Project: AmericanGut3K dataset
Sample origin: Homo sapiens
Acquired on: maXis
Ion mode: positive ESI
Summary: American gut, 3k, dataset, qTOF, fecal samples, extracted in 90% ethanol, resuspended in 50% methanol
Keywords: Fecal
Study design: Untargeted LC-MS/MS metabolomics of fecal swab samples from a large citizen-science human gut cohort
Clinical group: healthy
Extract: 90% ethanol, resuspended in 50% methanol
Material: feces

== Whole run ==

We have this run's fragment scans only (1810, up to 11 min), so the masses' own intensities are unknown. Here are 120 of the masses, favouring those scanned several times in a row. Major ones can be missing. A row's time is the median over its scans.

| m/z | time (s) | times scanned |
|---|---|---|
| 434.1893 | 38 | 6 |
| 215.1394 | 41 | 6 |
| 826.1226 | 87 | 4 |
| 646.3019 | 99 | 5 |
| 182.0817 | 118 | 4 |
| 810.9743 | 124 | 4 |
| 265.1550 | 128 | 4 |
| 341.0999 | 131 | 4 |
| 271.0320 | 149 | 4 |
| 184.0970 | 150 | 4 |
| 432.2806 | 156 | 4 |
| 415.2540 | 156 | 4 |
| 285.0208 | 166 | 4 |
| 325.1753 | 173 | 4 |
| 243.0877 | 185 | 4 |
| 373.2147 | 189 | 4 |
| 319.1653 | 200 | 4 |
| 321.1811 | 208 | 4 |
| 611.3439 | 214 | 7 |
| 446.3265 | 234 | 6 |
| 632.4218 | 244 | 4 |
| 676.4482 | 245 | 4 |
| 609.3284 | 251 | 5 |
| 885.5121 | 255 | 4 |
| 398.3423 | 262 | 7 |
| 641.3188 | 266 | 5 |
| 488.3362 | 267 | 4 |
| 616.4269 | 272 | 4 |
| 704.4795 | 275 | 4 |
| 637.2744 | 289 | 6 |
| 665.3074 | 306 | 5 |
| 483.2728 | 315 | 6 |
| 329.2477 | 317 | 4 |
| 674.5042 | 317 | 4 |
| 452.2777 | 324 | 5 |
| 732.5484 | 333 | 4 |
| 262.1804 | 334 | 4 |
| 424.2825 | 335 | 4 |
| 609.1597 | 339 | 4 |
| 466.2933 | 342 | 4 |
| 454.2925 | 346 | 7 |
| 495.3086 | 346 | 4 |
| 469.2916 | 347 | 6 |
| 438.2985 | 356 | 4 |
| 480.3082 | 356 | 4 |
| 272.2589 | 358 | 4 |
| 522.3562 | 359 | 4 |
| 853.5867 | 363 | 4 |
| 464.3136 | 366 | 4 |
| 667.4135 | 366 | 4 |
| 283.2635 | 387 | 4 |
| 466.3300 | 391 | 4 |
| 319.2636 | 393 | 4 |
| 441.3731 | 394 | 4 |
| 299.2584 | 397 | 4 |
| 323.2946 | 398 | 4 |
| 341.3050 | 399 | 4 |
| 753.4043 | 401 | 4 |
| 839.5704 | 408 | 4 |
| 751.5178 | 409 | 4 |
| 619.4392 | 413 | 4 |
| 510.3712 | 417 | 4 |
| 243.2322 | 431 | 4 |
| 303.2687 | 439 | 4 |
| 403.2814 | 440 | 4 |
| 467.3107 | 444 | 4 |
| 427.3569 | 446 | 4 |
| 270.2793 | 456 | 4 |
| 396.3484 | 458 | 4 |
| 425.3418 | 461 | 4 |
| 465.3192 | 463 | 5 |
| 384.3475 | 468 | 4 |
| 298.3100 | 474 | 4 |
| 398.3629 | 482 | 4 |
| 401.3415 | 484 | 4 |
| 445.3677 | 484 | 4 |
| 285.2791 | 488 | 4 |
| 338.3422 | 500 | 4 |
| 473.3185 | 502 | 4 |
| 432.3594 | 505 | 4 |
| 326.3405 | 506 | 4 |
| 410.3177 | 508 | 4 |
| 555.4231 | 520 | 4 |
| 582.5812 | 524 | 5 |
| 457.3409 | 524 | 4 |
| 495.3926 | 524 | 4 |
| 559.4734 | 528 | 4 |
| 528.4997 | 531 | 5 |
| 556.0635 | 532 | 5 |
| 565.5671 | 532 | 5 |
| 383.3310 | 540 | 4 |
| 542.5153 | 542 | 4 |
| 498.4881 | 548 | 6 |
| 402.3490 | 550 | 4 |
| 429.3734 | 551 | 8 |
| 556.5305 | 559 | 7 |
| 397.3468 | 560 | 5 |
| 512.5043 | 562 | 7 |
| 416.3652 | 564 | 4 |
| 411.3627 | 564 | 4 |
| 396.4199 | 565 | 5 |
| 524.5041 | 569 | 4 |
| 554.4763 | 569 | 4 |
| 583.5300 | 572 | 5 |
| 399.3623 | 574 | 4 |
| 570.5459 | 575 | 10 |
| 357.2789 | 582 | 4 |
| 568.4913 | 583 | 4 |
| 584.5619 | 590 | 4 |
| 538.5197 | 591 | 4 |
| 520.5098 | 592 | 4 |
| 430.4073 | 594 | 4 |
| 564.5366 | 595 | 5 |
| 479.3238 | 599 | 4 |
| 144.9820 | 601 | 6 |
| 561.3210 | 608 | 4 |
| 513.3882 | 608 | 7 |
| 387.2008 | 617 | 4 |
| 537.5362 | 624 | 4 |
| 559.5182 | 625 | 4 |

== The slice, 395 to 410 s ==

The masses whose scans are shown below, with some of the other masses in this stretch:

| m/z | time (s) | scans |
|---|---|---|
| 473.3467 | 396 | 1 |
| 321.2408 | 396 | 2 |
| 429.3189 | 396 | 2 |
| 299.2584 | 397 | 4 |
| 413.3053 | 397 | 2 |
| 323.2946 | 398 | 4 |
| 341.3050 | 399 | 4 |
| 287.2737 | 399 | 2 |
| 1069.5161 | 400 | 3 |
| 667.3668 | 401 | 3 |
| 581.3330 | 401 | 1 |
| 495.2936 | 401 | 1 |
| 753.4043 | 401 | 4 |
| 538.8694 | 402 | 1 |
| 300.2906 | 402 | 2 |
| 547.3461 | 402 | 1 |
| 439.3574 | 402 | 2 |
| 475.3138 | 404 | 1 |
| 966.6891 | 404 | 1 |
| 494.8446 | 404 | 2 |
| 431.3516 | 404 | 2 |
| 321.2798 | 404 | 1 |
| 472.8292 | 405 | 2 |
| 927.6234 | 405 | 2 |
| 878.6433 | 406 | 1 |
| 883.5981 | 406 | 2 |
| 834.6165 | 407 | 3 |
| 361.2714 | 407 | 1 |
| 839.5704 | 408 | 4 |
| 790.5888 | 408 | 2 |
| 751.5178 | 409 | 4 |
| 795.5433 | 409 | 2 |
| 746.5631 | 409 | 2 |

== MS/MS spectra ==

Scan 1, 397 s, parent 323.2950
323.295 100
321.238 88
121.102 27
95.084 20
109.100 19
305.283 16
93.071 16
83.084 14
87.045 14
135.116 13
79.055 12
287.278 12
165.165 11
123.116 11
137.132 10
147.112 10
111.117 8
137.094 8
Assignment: The ion is C21H39O2+.

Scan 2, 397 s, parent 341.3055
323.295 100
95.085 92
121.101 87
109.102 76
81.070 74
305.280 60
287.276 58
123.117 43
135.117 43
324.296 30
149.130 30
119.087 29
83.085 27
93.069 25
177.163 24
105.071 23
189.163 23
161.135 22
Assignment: Ion C21H41O3+, likely [M+H]+ of C21H40O3; structure open. (p = 0.97).
Structure candidates for C21H40O3 [M+H]+, most likely first: henicosa-12,15-diene-1,2,4-triol, CCCCCC=CCC=CCCCCCCCC(O)CC(O)CO: 27% | henicosa-12,15-diene-1,2,3-triol, CCCCCC=CCC=CCCCCCCCCC(O)C(O)CO: 5% | something else: 68%
Peak assignments: 81.070: C6H9+ | 83.085: C6H11+ | 93.069: C7H9+ | 95.085: C7H11+ | 105.071: C8H9+ | 109.102: C8H13+ | 121.101: C9H13+ | 123.117: C9H15+ | 135.117: C10H15+ | 177.163: C13H21+ | 323.295: C21H39O2+ (loss of H2O)

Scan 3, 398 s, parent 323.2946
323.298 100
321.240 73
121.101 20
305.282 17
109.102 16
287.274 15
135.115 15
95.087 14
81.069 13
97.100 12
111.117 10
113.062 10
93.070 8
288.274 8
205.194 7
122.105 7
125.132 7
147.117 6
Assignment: Elutes with scan 2, and the two masses fit one molecule, C21H40O3, as [M+H]+ there and [M+H-H2O]+ here. Going by this scan only: Precursor loses 2 H2O to 287.274. Small ions: 125.132 C9H17+, 121.101 C9H13+, 111.117 C8H15+, 97.100 C7H13+, 93.070 C7H9+, 81.069 C6H9+.

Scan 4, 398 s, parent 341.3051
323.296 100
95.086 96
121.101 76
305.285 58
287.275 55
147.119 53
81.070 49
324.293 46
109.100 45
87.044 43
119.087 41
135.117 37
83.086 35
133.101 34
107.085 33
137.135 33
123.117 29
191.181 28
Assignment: Ion C21H41O3+, likely [M+H]+ of C21H40O3; structure open. (p = 0.97).
Structure candidates for C21H40O3 [M+H]+, most likely first: henicosa-12,15-diene-1,2,4-triol, CCCCCC=CCC=CCCCCCCCC(O)CC(O)CO: 27% | henicosa-12,15-diene-1,2,3-triol, CCCCCC=CCC=CCCCCCCCCC(O)C(O)CO: 5% | something else: 68%
Peak assignments: 81.070: C6H9+ | 83.086: C6H11+ | 87.044: C4H7O2+ | 95.086: C7H11+ | 107.085: C8H11+ | 109.100: C8H13+ | 121.101: C9H13+ | 123.117: C9H15+ | 133.101: C10H13+ | 135.117: C10H15+ | 287.275: C21H35+ (loss of 3 H2O) | 305.285: C21H37O+ (loss of 2 H2O)

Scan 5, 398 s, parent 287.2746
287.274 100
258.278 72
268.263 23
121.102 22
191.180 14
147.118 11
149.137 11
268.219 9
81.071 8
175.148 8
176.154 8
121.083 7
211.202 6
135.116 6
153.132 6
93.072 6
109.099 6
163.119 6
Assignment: The ion is C21H35+. A better scan would help confirm this.

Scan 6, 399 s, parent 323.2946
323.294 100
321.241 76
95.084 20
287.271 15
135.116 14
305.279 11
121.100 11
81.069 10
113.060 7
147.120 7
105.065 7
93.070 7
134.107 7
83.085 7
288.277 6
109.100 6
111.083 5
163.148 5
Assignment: Appears at about the same time as scan 2, and the two masses fit one molecule, C21H40O3, as [M+H]+ there and [M+H-H2O]+ here. That would make the ion C21H39O2+.

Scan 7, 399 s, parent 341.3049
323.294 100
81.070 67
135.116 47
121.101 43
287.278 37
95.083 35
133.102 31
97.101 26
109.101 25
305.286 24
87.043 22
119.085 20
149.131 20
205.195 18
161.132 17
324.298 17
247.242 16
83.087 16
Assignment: Ion C21H41O3+, likely [M+H]+ of C21H40O3; structure open. (p = 0.95).
Structure candidates for C21H40O3 [M+H]+, most likely first: henicosa-12,15-diene-1,2,4-triol, CCCCCC=CCC=CCCCCCCCC(O)CC(O)CO: 27% | henicosa-12,15-diene-1,2,3-triol, CCCCCC=CCC=CCCCCCCCCC(O)C(O)CO: 5% | something else: 68%
Peak assignments: 81.070: C6H9+ | 87.043: C4H7O2+ | 97.101: C7H13+ | 109.101: C8H13+ | 119.085: C9H11+ | 121.101: C9H13+ | 133.102: C10H13+ | 135.116: C10H15+ | 161.132: C12H17+ | 247.242: C18H31+ | 323.294: C21H39O2+ (loss of H2O)

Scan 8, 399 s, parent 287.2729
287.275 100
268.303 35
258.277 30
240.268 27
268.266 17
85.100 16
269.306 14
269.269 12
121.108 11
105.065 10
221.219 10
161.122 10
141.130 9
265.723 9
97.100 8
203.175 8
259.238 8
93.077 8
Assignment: The ion is C21H35+. A better scan would help confirm this.

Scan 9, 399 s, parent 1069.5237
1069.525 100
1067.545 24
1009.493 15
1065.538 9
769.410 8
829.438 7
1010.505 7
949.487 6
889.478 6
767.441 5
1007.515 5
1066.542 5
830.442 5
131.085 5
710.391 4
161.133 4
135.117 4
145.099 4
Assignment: Tentative composition C51H82NaO22+. A better scan would help confirm this. (p = 0.81).
Peak assignments: 131.085: C10H11+ | 135.117: C10H15+ | 769.410: C41H62NaO12+ | 1007.515: C50H80NaO19+ (loss of CH2O3) | 1009.493: C49H78NaO20+ (loss of C2H4O2) | 1069.525: C51H82NaO22+ precursor

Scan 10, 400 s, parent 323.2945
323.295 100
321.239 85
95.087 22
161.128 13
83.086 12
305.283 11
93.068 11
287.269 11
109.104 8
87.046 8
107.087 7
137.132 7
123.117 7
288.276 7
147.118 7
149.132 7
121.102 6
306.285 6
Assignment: Comes out with scan 2, and the two masses fit one molecule, C21H40O3, as [M+H]+ there and [M+H-H2O]+ here. So this ion is probably C21H39O2+.

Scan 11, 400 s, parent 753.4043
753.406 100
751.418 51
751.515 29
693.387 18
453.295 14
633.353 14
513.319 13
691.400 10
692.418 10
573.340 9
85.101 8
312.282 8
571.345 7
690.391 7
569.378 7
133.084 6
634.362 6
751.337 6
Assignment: Precursor loses C6H12O6 to 573.340. Small ions: 85.101 C6H13+.

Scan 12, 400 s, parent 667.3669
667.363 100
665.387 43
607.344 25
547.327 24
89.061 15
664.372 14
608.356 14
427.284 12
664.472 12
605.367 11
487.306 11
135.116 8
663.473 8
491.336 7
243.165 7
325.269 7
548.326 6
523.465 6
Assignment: Precursor loses C2H4O2 to 607.344, C6H8O6 to 491.336. Small ions: 135.116 C10H15+.

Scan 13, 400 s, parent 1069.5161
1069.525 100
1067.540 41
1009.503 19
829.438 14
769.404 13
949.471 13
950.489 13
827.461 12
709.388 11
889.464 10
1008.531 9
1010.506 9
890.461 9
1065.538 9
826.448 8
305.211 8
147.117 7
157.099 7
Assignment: Small ions: 147.117 C11H15+.

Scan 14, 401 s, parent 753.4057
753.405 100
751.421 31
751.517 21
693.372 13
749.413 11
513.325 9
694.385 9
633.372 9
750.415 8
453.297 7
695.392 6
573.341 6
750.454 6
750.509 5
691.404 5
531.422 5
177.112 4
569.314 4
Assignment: Precursor loses C6H12O6 to 573.341.

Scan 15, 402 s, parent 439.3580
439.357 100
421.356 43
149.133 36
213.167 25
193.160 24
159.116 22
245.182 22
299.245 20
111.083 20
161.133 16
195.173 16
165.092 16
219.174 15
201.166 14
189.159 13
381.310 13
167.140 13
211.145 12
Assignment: Tentative composition C30H47O2+. Much of the strong signal is not assigned to this ion.

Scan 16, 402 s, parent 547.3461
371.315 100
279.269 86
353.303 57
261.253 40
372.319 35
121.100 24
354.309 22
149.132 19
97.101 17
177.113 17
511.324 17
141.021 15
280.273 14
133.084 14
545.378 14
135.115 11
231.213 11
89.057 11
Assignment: Tentative composition C28H51O10+. (p = 0.88).
Peak assignments: 97.101: C7H13+ | 121.100: C9H13+ | 149.132: C11H17+ | 279.269: C19H35O+ | 353.303: C22H41O3+ | 371.315: C22H43O4+ | 511.324: C28H47O8+ (loss of 2 H2O)

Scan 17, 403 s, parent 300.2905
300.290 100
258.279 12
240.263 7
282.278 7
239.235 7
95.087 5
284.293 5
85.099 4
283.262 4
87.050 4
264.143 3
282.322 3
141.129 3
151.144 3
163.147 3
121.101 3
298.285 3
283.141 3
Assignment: The ion is C18H38NO2+.

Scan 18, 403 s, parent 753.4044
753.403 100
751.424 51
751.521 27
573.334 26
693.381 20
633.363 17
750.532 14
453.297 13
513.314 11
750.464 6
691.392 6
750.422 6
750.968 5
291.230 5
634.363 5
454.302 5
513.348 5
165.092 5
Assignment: Precursor loses C2H4O2 to 693.381.

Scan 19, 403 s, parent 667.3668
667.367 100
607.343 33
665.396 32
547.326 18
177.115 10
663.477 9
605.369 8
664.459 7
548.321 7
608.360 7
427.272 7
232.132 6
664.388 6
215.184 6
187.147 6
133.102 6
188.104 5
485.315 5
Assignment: Precursor loses C2H4O2 to 607.343. Small ions: 133.102 C10H13+.

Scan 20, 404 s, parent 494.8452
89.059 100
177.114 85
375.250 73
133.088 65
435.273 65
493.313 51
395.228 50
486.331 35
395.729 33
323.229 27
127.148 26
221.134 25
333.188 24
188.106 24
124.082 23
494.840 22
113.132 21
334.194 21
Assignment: Small ions: 127.148 C9H19+, 113.132 C8H17+, 89.059 C4H9O2+.

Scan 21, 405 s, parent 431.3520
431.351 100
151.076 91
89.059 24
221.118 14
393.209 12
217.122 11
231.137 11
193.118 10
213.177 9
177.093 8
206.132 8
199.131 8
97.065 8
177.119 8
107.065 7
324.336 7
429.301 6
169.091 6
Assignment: Tentative composition C28H47O3+. (p = 0.89).
Peak assignments: 97.065: C6H9O+ | 151.076: C9H11O2+ | 199.131: C11H19O3+ | 217.122: C14H17O2+ | 221.118: C13H17O3+ | 231.137: C15H19O2+ | 431.351: C28H47O3+ precursor

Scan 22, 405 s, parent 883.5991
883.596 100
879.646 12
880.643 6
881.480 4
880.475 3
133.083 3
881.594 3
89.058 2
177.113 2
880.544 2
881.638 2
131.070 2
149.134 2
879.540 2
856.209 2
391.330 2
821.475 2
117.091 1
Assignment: Tentative composition C43H88NaO16+. This ion alone may not settle the call.

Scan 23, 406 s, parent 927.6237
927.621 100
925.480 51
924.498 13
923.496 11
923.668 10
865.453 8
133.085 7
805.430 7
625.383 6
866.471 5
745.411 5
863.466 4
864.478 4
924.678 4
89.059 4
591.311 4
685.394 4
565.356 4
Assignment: Small ions: 89.059 C4H9O2+.

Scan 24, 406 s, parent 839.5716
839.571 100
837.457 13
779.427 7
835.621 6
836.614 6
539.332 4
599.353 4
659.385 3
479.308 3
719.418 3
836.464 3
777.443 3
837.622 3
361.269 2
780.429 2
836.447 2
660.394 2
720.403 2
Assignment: Tentative composition C41H84NaO15+. This ion alone may not settle the call.

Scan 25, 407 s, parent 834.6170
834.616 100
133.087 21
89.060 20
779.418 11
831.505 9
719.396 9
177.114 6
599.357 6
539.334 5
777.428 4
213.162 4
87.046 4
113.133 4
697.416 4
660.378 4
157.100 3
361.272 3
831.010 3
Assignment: Tentative composition C41H88NO15+. A better scan would help confirm this.

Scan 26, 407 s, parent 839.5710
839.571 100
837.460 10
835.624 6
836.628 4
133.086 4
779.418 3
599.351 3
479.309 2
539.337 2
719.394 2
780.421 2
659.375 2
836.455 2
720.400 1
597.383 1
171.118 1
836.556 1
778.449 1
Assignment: Tentative composition C41H84NaO15+. This ion alone may not settle the call.

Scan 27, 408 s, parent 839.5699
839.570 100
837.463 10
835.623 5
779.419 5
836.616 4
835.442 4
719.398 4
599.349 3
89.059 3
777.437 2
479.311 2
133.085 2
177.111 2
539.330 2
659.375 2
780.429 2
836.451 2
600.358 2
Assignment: Tentative composition C41H84NaO15+. This ion alone may not settle the call.

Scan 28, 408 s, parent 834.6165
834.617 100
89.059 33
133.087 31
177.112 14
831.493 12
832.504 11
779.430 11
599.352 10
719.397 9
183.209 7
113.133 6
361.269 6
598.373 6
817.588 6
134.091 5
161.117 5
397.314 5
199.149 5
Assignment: Tentative composition C41H88NO15+.

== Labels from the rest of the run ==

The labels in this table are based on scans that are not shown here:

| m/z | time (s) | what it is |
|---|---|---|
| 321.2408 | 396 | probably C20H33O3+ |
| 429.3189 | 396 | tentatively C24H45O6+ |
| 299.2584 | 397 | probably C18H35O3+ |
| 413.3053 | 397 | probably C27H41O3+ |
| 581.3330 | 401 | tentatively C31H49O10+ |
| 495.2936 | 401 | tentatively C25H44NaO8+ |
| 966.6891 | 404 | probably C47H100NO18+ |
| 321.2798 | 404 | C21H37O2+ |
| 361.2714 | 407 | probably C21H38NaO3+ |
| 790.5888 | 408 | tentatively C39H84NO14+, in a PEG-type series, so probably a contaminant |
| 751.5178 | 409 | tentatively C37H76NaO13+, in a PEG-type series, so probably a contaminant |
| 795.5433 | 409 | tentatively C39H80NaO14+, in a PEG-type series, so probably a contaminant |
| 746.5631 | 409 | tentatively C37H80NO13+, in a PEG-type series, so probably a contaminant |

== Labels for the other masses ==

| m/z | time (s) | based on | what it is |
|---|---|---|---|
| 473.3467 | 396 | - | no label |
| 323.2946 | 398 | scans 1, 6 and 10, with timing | probably [M+H-H2O]+ of the molecule that gives 341.3050 (C21H40O3) |
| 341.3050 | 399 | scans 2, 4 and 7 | probably C21H40O3 [M+H]+ |
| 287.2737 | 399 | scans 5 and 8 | probably C21H35+ |
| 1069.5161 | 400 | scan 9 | tentatively C51H82NaO22+ |
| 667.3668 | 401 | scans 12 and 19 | no label |
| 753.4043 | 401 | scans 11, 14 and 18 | no label |
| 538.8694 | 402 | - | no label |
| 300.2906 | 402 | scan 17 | probably C18H38NO2+ |
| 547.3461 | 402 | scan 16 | tentatively C28H51O10+ |
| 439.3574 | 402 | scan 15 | tentatively C30H47O2+ (the spectrum may be mixed) |
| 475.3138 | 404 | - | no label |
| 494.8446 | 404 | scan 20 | no label |
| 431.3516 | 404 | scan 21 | tentatively C28H47O3+ |
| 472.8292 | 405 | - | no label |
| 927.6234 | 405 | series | probably an ethoxylated polymer, in a series 44.026 Da apart in neutral mass |
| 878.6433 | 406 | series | probably an ethoxylated polymer, in a series 44.026 Da apart in neutral mass |
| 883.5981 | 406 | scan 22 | tentatively C43H88NaO16+, in a PEG-type series, so probably a contaminant |
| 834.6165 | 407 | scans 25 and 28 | tentatively C41H88NO15+, in a PEG-type series, so probably a contaminant |
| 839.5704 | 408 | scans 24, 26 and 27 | tentatively C41H84NaO15+, in a PEG-type series, so probably a contaminant |

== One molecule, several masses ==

- At 399 s, 2 masses probably come from one molecule, C21H40O3: 341.3050 [M+H]+ and 323.2946 [M+H-H2O]+.